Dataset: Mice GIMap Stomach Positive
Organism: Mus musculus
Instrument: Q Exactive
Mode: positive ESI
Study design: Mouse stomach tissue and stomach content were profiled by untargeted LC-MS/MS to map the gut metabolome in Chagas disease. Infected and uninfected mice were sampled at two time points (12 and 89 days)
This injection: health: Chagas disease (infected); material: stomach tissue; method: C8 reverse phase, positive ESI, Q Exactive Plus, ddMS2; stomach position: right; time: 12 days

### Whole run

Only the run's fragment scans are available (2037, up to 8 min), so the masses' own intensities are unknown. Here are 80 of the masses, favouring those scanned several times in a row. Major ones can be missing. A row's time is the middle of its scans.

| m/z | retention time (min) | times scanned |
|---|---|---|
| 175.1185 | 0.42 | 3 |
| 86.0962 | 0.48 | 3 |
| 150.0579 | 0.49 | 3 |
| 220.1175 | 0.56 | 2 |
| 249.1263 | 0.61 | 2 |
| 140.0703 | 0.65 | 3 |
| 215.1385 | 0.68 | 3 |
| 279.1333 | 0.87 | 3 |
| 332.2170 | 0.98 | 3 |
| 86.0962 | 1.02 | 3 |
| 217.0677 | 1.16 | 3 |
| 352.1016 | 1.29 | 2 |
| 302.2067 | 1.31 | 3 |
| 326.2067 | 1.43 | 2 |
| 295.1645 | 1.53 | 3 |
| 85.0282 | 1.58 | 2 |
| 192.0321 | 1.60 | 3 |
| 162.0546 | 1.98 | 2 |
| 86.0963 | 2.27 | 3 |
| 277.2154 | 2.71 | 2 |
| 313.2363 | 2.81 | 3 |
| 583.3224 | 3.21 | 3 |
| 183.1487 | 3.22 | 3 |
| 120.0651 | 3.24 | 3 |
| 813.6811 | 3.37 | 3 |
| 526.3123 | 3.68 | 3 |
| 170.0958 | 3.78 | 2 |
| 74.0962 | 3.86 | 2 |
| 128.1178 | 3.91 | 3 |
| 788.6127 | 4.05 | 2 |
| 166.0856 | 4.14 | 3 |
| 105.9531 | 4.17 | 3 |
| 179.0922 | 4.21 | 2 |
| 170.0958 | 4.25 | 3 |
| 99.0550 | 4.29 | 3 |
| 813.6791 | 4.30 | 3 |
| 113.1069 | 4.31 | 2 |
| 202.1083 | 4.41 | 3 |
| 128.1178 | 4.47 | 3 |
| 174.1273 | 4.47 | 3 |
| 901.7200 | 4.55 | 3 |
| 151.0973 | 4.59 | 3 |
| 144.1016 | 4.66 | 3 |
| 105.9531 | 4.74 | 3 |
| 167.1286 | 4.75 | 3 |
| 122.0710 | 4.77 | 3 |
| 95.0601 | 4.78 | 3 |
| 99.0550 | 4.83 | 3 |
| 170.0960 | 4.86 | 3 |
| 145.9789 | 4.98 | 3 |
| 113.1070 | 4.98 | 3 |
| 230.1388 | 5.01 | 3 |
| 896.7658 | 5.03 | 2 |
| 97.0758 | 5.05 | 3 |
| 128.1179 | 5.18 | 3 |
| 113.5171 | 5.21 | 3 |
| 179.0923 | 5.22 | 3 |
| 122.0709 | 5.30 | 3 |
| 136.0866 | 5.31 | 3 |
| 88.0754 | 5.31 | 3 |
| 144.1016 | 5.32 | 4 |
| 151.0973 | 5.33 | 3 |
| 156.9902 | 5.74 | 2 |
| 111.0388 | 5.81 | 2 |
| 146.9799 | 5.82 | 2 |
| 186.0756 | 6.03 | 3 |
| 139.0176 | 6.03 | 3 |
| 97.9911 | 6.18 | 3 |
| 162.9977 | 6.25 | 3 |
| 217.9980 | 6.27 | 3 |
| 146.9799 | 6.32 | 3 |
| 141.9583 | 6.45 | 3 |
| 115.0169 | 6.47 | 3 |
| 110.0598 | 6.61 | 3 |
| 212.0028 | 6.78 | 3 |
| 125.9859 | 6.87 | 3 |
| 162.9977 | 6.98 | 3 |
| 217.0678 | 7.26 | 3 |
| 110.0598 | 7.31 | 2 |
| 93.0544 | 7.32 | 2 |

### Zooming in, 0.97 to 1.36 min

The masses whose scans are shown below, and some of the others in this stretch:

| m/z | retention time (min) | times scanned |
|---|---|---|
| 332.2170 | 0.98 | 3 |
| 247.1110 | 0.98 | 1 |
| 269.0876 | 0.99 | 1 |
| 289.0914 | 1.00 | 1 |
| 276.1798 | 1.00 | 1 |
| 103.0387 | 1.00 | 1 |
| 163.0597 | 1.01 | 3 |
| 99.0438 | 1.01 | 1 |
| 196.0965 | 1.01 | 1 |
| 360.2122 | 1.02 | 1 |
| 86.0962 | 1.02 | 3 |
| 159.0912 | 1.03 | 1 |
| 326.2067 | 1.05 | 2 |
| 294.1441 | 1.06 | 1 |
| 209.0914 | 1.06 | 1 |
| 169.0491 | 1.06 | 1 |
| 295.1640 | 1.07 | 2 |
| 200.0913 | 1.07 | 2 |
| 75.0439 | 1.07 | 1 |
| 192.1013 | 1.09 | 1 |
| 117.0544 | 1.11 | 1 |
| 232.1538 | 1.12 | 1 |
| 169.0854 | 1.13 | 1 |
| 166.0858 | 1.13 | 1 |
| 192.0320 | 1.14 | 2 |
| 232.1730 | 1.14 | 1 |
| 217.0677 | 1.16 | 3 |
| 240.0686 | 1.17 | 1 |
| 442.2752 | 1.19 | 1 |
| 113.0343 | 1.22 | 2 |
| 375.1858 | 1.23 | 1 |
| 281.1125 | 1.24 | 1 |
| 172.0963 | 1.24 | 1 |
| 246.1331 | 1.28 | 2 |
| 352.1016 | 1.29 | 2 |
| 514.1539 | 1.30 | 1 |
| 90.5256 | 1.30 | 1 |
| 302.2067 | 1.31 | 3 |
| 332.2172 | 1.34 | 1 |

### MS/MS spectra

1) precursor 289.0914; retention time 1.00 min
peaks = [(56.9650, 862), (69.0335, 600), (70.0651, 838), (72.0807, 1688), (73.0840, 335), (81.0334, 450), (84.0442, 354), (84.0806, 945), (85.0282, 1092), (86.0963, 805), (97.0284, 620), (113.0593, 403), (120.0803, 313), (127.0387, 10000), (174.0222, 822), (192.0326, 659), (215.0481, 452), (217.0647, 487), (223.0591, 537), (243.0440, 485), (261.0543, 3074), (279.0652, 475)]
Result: The ion is C12H17O8+.
Peak assignments: 69.0335: C4H5O+ | 81.0334: C5H5O+ | 85.0282: C4H5O2+ | 97.0284: C5H5O2+ | 113.0593: C6H9O2+ | 127.0387: C6H7O3+ | 223.0591: C11H11O5+

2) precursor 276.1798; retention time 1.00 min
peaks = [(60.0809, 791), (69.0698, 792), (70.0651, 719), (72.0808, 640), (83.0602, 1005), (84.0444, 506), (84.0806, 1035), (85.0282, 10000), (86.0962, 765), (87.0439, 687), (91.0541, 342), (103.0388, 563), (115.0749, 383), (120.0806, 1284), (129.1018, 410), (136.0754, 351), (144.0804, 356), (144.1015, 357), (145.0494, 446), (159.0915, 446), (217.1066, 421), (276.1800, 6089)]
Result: Fragments are those of a acylcarnitine. Mass fits CAR 6:0;O, C13H25NO5, as [M+H]+.
Peak assignments: 60.0809: C3H10N+ | 69.0698: C5H9+ | 70.0651: C4H8N+ | 72.0808: C4H10N+ | 84.0444: C4H6NO+ | 84.0806: C5H10N+ | 85.0282: C4H5O2+ | 86.0962: C5H12N+ | 87.0439: C4H7O2+ | 103.0388: C4H7O3+ | 120.0806: C8H10N+ | 145.0494: C6H9O4+ | 217.1066: C10H17O5+ loss of C3H9N | 276.1800: precursor

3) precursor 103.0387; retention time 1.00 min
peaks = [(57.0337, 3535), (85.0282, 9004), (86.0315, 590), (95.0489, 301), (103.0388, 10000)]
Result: Tentative composition C4H7O3+.
Peak assignments: 57.0337: C3H5O+ loss of CH2O2 | 85.0282: C4H5O2+ loss of H2O | 103.0388: precursor

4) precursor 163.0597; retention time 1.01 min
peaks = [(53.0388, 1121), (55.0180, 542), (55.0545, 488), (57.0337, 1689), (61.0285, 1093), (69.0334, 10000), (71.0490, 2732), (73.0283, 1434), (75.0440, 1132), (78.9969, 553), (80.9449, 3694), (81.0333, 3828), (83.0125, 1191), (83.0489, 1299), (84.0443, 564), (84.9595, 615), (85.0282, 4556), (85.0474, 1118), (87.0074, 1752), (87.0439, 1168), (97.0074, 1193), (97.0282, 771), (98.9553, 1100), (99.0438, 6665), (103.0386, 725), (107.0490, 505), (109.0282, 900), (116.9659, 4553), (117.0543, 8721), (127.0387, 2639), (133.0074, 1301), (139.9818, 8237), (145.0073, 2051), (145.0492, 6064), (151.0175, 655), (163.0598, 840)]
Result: The ion is C6H11O5+.
Peak assignments: 53.0388: C4H5+ | 55.0180: C3H3O+ | 55.0545: C4H7+ | 57.0337: C3H5O+ | 61.0285: C2H5O2+ | 69.0334: C4H5O+ loss of C2H6O4 | 71.0490: C4H7O+ loss of C2H4O4 | 73.0283: C3H5O2+ loss of C3H6O3 | 75.0440: C3H7O2+ loss of C3H4O3 | 81.0333: C5H5O+ | 83.0125: C4H3O2+ | 83.0489: C5H7O+ loss of CH4O4 | 85.0282: C4H5O2+ loss of C2H6O3 | 87.0074: C3H3O3+ loss of C3H8O2 | 87.0439: C4H7O2+ loss of C2H4O3 | 97.0282: C5H5O2+ | 99.0438: C5H7O2+ loss of CH2O2 + H2O | 103.0386: C4H7O3+ loss of C2H4O2 | 109.0282: C6H5O2+ loss of 3 H2O | 117.0543: C5H9O3+ loss of CH2O2 | 127.0387: C6H7O3+ loss of 2 H2O | 145.0492: C6H9O4+ loss of H2O | 163.0598: precursor

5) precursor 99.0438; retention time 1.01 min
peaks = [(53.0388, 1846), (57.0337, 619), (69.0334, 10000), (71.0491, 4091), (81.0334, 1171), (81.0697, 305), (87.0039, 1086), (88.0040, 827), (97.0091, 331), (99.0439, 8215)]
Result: The ion is C5H7O2+.
Peak assignments: 53.0388: C4H5+ loss of CH2O2 | 57.0337: C3H5O+ loss of C2H2O | 69.0334: C4H5O+ loss of CH2O | 71.0491: C4H7O+ loss of CO | 81.0334: C5H5O+ loss of H2O | 99.0439: precursor

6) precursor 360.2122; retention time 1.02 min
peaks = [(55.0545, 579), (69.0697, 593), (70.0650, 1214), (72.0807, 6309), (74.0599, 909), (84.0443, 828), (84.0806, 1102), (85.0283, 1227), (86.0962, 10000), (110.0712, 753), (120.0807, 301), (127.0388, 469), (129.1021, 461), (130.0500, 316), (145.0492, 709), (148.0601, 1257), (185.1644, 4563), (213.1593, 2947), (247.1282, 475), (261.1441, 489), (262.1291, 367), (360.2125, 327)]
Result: C16H30N3O6+; most likely C16H29N3O6 as [M+H]+. No structure assigned.
Peak assignments: 55.0545: C4H7+ | 69.0697: C5H9+ | 70.0650: C4H8N+ | 72.0807: C4H10N+ | 74.0599: C3H8NO+ | 84.0443: C4H6NO+ | 84.0806: C5H10N+ | 85.0283: C4H5O2+ | 86.0962: C5H12N+ | 110.0712: C5H8N3+ | 127.0388: C6H7O3+ | 129.1021: C6H13N2O+ | 145.0492: C6H9O4+ | 148.0601: C5H10NO4+ | 185.1644: C10H21N2O+ | 213.1593: C11H21N2O2+ | 247.1282: C10H19N2O5+ | 261.1441: C11H21N2O5+ loss of C5H9NO | 360.2125: precursor
Chance of each structure for C16H29N3O6 [M+H]+: Ile-Val-Glu, CCC(C)C(N)C(=O)NC(C(=O)NC(CCC(=O)O)C(=O)O)C(C)C, p=0.48 | Leu-Val-Glu, CC(C)CC(N)C(=O)NC(C(=O)NC(CCC(=O)O)C(=O)O)C(C)C, p=0.06 | Val-Ile-Glu, CCC(C)C(NC(=O)C(N)C(C)C)C(=O)NC(CCC(=O)O)C(=O)O, p=0.04 | none of these, p=0.42

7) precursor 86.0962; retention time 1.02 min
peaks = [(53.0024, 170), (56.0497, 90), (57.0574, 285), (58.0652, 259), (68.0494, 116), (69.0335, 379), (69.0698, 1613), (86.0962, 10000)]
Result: The ion is C5H12N+. May be an in-source fragment.
Peak assignments: 56.0497: C3H6N+ loss of C2H6 | 58.0652: C3H8N+ loss of C2H4 | 69.0698: C5H9+ loss of NH3 | 86.0962: precursor

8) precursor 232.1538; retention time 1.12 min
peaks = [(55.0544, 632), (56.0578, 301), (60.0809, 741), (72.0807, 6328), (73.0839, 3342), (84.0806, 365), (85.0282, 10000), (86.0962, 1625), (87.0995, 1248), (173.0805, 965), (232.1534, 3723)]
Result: CAR 4:0, C11H21NO4, [M+H]+; acylcarnitine by its class-specific fragments.
Peak assignments: 55.0544: C4H7+ | 60.0809: C3H10N+ | 72.0807: C4H10N+ | 85.0282: C4H5O2+ | 86.0962: C5H12N+ | 173.0805: C8H13O4+ loss of C3H9N | 232.1534: precursor

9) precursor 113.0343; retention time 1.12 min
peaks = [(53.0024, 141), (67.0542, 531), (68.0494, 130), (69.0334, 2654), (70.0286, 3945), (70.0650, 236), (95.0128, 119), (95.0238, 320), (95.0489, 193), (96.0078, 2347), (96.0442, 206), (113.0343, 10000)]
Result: The ion is C4H5N2O2+.
Peak assignments: 70.0286: C3H4NO+ loss of HNCO | 95.0238: C4H3N2O+ loss of H2O | 96.0078: C4H2NO2+ loss of NH3 | 113.0343: precursor

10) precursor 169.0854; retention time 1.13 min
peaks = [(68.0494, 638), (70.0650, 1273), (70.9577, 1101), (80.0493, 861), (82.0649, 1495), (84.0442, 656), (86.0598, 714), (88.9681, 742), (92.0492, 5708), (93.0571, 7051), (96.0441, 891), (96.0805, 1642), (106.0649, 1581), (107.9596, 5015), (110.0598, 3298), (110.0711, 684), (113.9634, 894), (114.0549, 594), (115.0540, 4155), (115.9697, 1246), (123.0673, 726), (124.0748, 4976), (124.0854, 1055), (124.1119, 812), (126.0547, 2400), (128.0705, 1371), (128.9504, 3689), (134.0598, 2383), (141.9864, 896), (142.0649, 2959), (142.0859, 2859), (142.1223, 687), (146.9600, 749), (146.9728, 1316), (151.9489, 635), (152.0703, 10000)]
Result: Losses from the precursor: 3 H2O to 115.0540. Low-mass fragments fit 128.0705 C6H10NO2+, 126.0547 C6H8NO2+, 114.0549 C5H8NO2+, 110.0711 C5H8N3+, 110.0598 C6H8NO+, 106.0649 C7H8N+, 96.0805 C6H10N+, 96.0441 C5H6NO+, 92.0492 C6H6N+.

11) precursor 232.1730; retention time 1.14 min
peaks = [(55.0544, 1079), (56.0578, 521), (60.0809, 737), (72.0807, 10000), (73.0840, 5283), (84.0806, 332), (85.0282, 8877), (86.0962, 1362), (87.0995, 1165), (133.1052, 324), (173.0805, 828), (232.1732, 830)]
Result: C11H23N2O3+; most likely C11H22N2O3 as [M+H]+. No structure assigned. Class: Carboxylic acids and derivatives. The selected precursor is its M+1 isotope peak.

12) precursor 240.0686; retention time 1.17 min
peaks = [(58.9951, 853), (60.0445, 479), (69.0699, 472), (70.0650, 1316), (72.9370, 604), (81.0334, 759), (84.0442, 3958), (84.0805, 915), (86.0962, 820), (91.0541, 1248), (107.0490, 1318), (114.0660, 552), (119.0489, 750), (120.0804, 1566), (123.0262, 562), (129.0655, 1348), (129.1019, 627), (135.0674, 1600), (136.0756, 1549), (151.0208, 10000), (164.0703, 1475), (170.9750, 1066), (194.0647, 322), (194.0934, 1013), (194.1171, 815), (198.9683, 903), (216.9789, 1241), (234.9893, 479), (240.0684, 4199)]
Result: C11H14NO3S+; most likely C11H13NO3S as [M+H]+. No structure assigned. Class: Carboxylic acids and derivatives. This scan alone may not settle the call.
Peak assignments: 58.9951: C2H3S+ | 60.0445: C2H6NO+ | 69.0699: C5H9+ | 70.0650: C4H8N+ | 81.0334: C5H5O+ | 84.0442: C4H6NO+ | 84.0805: C5H10N+ | 91.0541: C7H7+ | 107.0490: C7H7O+ | 119.0489: C8H7O+ | 120.0804: C8H10N+ | 123.0262: C7H7S+ | 135.0674: C8H9NO+• | 136.0756: C8H10NO+ | 151.0208: C8H7OS+ loss of C3H7NO2 | 164.0703: C9H10NO2+ loss of C2H4OS | 194.0934: C11H14O3+• | 240.0684: precursor
Chance of each structure for C11H13NO3S [M+H]+: O=C(O)C1CSC(Cc2ccc(O)cc2)N1 (in silico), p=0.14 | none of these, p=0.86

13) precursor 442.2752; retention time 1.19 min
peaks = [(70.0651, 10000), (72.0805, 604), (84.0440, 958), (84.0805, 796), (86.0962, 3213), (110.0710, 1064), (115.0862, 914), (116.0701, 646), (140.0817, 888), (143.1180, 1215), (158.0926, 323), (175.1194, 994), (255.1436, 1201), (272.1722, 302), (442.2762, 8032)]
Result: C19H36N7O5+; most likely C19H35N7O5 as [M+H]+. No structure assigned. Class: Polypeptides.
Peak assignments: 70.0651: C4H8N+ | 72.0805: C4H10N+ | 84.0440: C4H6NO+ | 84.0805: C5H10N+ | 86.0962: C5H12N+ | 110.0710: C5H8N3+ | 115.0862: C5H11N2O+ | 116.0701: C5H10NO2+ | 140.0817: C6H10N3O+ | 143.1180: C7H15N2O+ | 175.1194: C6H15N4O2+ | 255.1436: C11H19N4O3+ | 442.2762: precursor

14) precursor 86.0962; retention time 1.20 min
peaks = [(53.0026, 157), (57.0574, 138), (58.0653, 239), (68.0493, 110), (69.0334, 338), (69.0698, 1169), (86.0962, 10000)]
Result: The ion is C5H12N+. May be an in-source fragment.
Peak assignments: 58.0653: C3H8N+ loss of C2H4 | 69.0698: C5H9+ loss of NH3 | 86.0962: precursor

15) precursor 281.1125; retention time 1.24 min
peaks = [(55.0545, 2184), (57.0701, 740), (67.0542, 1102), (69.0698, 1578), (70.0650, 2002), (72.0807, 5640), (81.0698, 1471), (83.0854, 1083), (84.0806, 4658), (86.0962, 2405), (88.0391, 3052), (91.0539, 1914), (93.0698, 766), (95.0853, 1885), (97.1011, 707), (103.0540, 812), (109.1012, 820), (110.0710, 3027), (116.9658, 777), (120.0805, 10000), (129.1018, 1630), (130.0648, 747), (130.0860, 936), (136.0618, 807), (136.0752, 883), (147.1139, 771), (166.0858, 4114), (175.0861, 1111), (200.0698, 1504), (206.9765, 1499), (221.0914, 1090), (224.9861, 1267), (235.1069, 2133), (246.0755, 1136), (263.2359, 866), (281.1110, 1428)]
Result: [M+H]+ of C13H16N2O5; probably Asp-Phe, NC(CC(=O)O)C(=O)NC(Cc1ccccc1)C(=O)O or a near isomer.
Peak assignments: 55.0545: C4H7+ | 57.0701: C4H9+ | 67.0542: C5H7+ | 69.0698: C5H9+ | 70.0650: C4H8N+ | 72.0807: C4H10N+ | 81.0698: C6H9+ | 83.0854: C6H11+ | 84.0806: C5H10N+ | 86.0962: C5H12N+ | 88.0391: C3H6NO2+ | 91.0539: C7H7+ | 93.0698: C7H9+ | 95.0853: C7H11+ | 97.1011: C7H13+ | 103.0540: C8H7+ | 109.1012: C8H13+ | 120.0805: C8H10N+ | 129.1018: C6H13N2O+ | 130.0648: C9H8N+ | 130.0860: C6H12NO2+ | 136.0752: C8H10NO+ | 166.0858: C9H12NO2+ | 175.0861: C10H11N2O+ | 200.0698: C12H10NO2+ | 221.0914: C11H13N2O3+ loss of C2H4O2 | 235.1069: C12H15N2O3+ loss of CH2O2 | 246.0755: C13H12NO4+ loss of H2O + NH3 | 281.1110: precursor

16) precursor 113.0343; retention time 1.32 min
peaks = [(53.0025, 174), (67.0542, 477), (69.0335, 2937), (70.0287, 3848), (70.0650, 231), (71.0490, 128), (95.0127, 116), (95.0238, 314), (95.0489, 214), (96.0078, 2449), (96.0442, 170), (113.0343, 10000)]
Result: [M+H]+ of C4H4N2O2; a weak lead is Uracil, O=c1cc[nH]c(=O)[nH]1 or something close to it. Class: Diazines.
Peak assignments: 53.0025: C3HO+ loss of CH4N2O | 70.0287: C3H4NO+ loss of HNCO | 95.0238: C4H3N2O+ loss of H2O | 96.0078: C4H2NO2+ loss of NH3 | 113.0343: precursor
Chance of each structure for C4H4N2O2 [M+H]+: Uracil, O=c1cc[nH]c(=O)[nH]1, p=0.40 | none of these, p=0.60

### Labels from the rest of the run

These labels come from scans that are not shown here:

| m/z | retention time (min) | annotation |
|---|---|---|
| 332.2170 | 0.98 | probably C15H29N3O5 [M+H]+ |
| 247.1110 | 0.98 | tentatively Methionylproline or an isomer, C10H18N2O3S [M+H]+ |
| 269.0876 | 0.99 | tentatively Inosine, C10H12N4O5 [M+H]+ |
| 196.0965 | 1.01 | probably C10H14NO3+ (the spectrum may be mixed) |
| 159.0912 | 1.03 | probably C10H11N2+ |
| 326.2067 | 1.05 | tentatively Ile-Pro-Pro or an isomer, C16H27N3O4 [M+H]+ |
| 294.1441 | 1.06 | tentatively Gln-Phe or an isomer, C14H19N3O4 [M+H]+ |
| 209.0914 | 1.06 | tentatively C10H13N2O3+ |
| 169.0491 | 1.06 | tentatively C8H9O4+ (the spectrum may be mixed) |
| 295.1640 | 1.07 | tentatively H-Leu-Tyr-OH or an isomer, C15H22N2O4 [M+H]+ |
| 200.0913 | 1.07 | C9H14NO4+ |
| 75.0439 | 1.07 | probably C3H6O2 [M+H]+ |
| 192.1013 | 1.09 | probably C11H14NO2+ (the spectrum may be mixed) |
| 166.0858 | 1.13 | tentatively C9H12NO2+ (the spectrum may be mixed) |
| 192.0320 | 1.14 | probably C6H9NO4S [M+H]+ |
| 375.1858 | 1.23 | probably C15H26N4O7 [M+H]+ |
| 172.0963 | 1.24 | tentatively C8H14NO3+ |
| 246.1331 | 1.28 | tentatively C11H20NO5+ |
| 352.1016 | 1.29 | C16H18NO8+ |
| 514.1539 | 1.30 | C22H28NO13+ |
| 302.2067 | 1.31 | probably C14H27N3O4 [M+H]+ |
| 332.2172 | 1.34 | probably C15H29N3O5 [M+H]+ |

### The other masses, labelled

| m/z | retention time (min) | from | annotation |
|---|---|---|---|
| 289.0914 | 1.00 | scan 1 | C12H17O8+ |
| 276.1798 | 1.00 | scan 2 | CAR 6:0;O, C13H25NO5 [M+H]+ |
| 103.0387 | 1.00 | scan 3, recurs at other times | tentatively C4H7O3+ (perhaps background, or a peak's tail) |
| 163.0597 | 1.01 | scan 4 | C6H11O5+ |
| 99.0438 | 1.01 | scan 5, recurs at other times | C5H7O2+ (perhaps background, or a peak's tail) |
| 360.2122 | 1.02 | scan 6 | probably C16H29N3O6 [M+H]+ |
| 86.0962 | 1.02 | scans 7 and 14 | C5H12N+ |
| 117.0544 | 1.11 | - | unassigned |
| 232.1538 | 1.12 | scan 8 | CAR 4:0, C11H21NO4 [M+H]+ |
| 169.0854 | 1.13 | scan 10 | unassigned |
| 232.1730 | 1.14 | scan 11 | perhaps an isotope peak of C11H23N2O3+ |
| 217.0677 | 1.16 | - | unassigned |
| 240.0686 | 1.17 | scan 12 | probably C11H13NO3S [M+H]+ |
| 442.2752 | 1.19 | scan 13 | probably C19H35N7O5 [M+H]+ |
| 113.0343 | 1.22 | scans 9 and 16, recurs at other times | tentatively Uracil or an isomer, C4H4N2O2 [M+H]+ (perhaps background, or a peak's tail) |
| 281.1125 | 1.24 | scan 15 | likely Asp-Phe or an isomer, C13H16N2O5 [M+H]+ |
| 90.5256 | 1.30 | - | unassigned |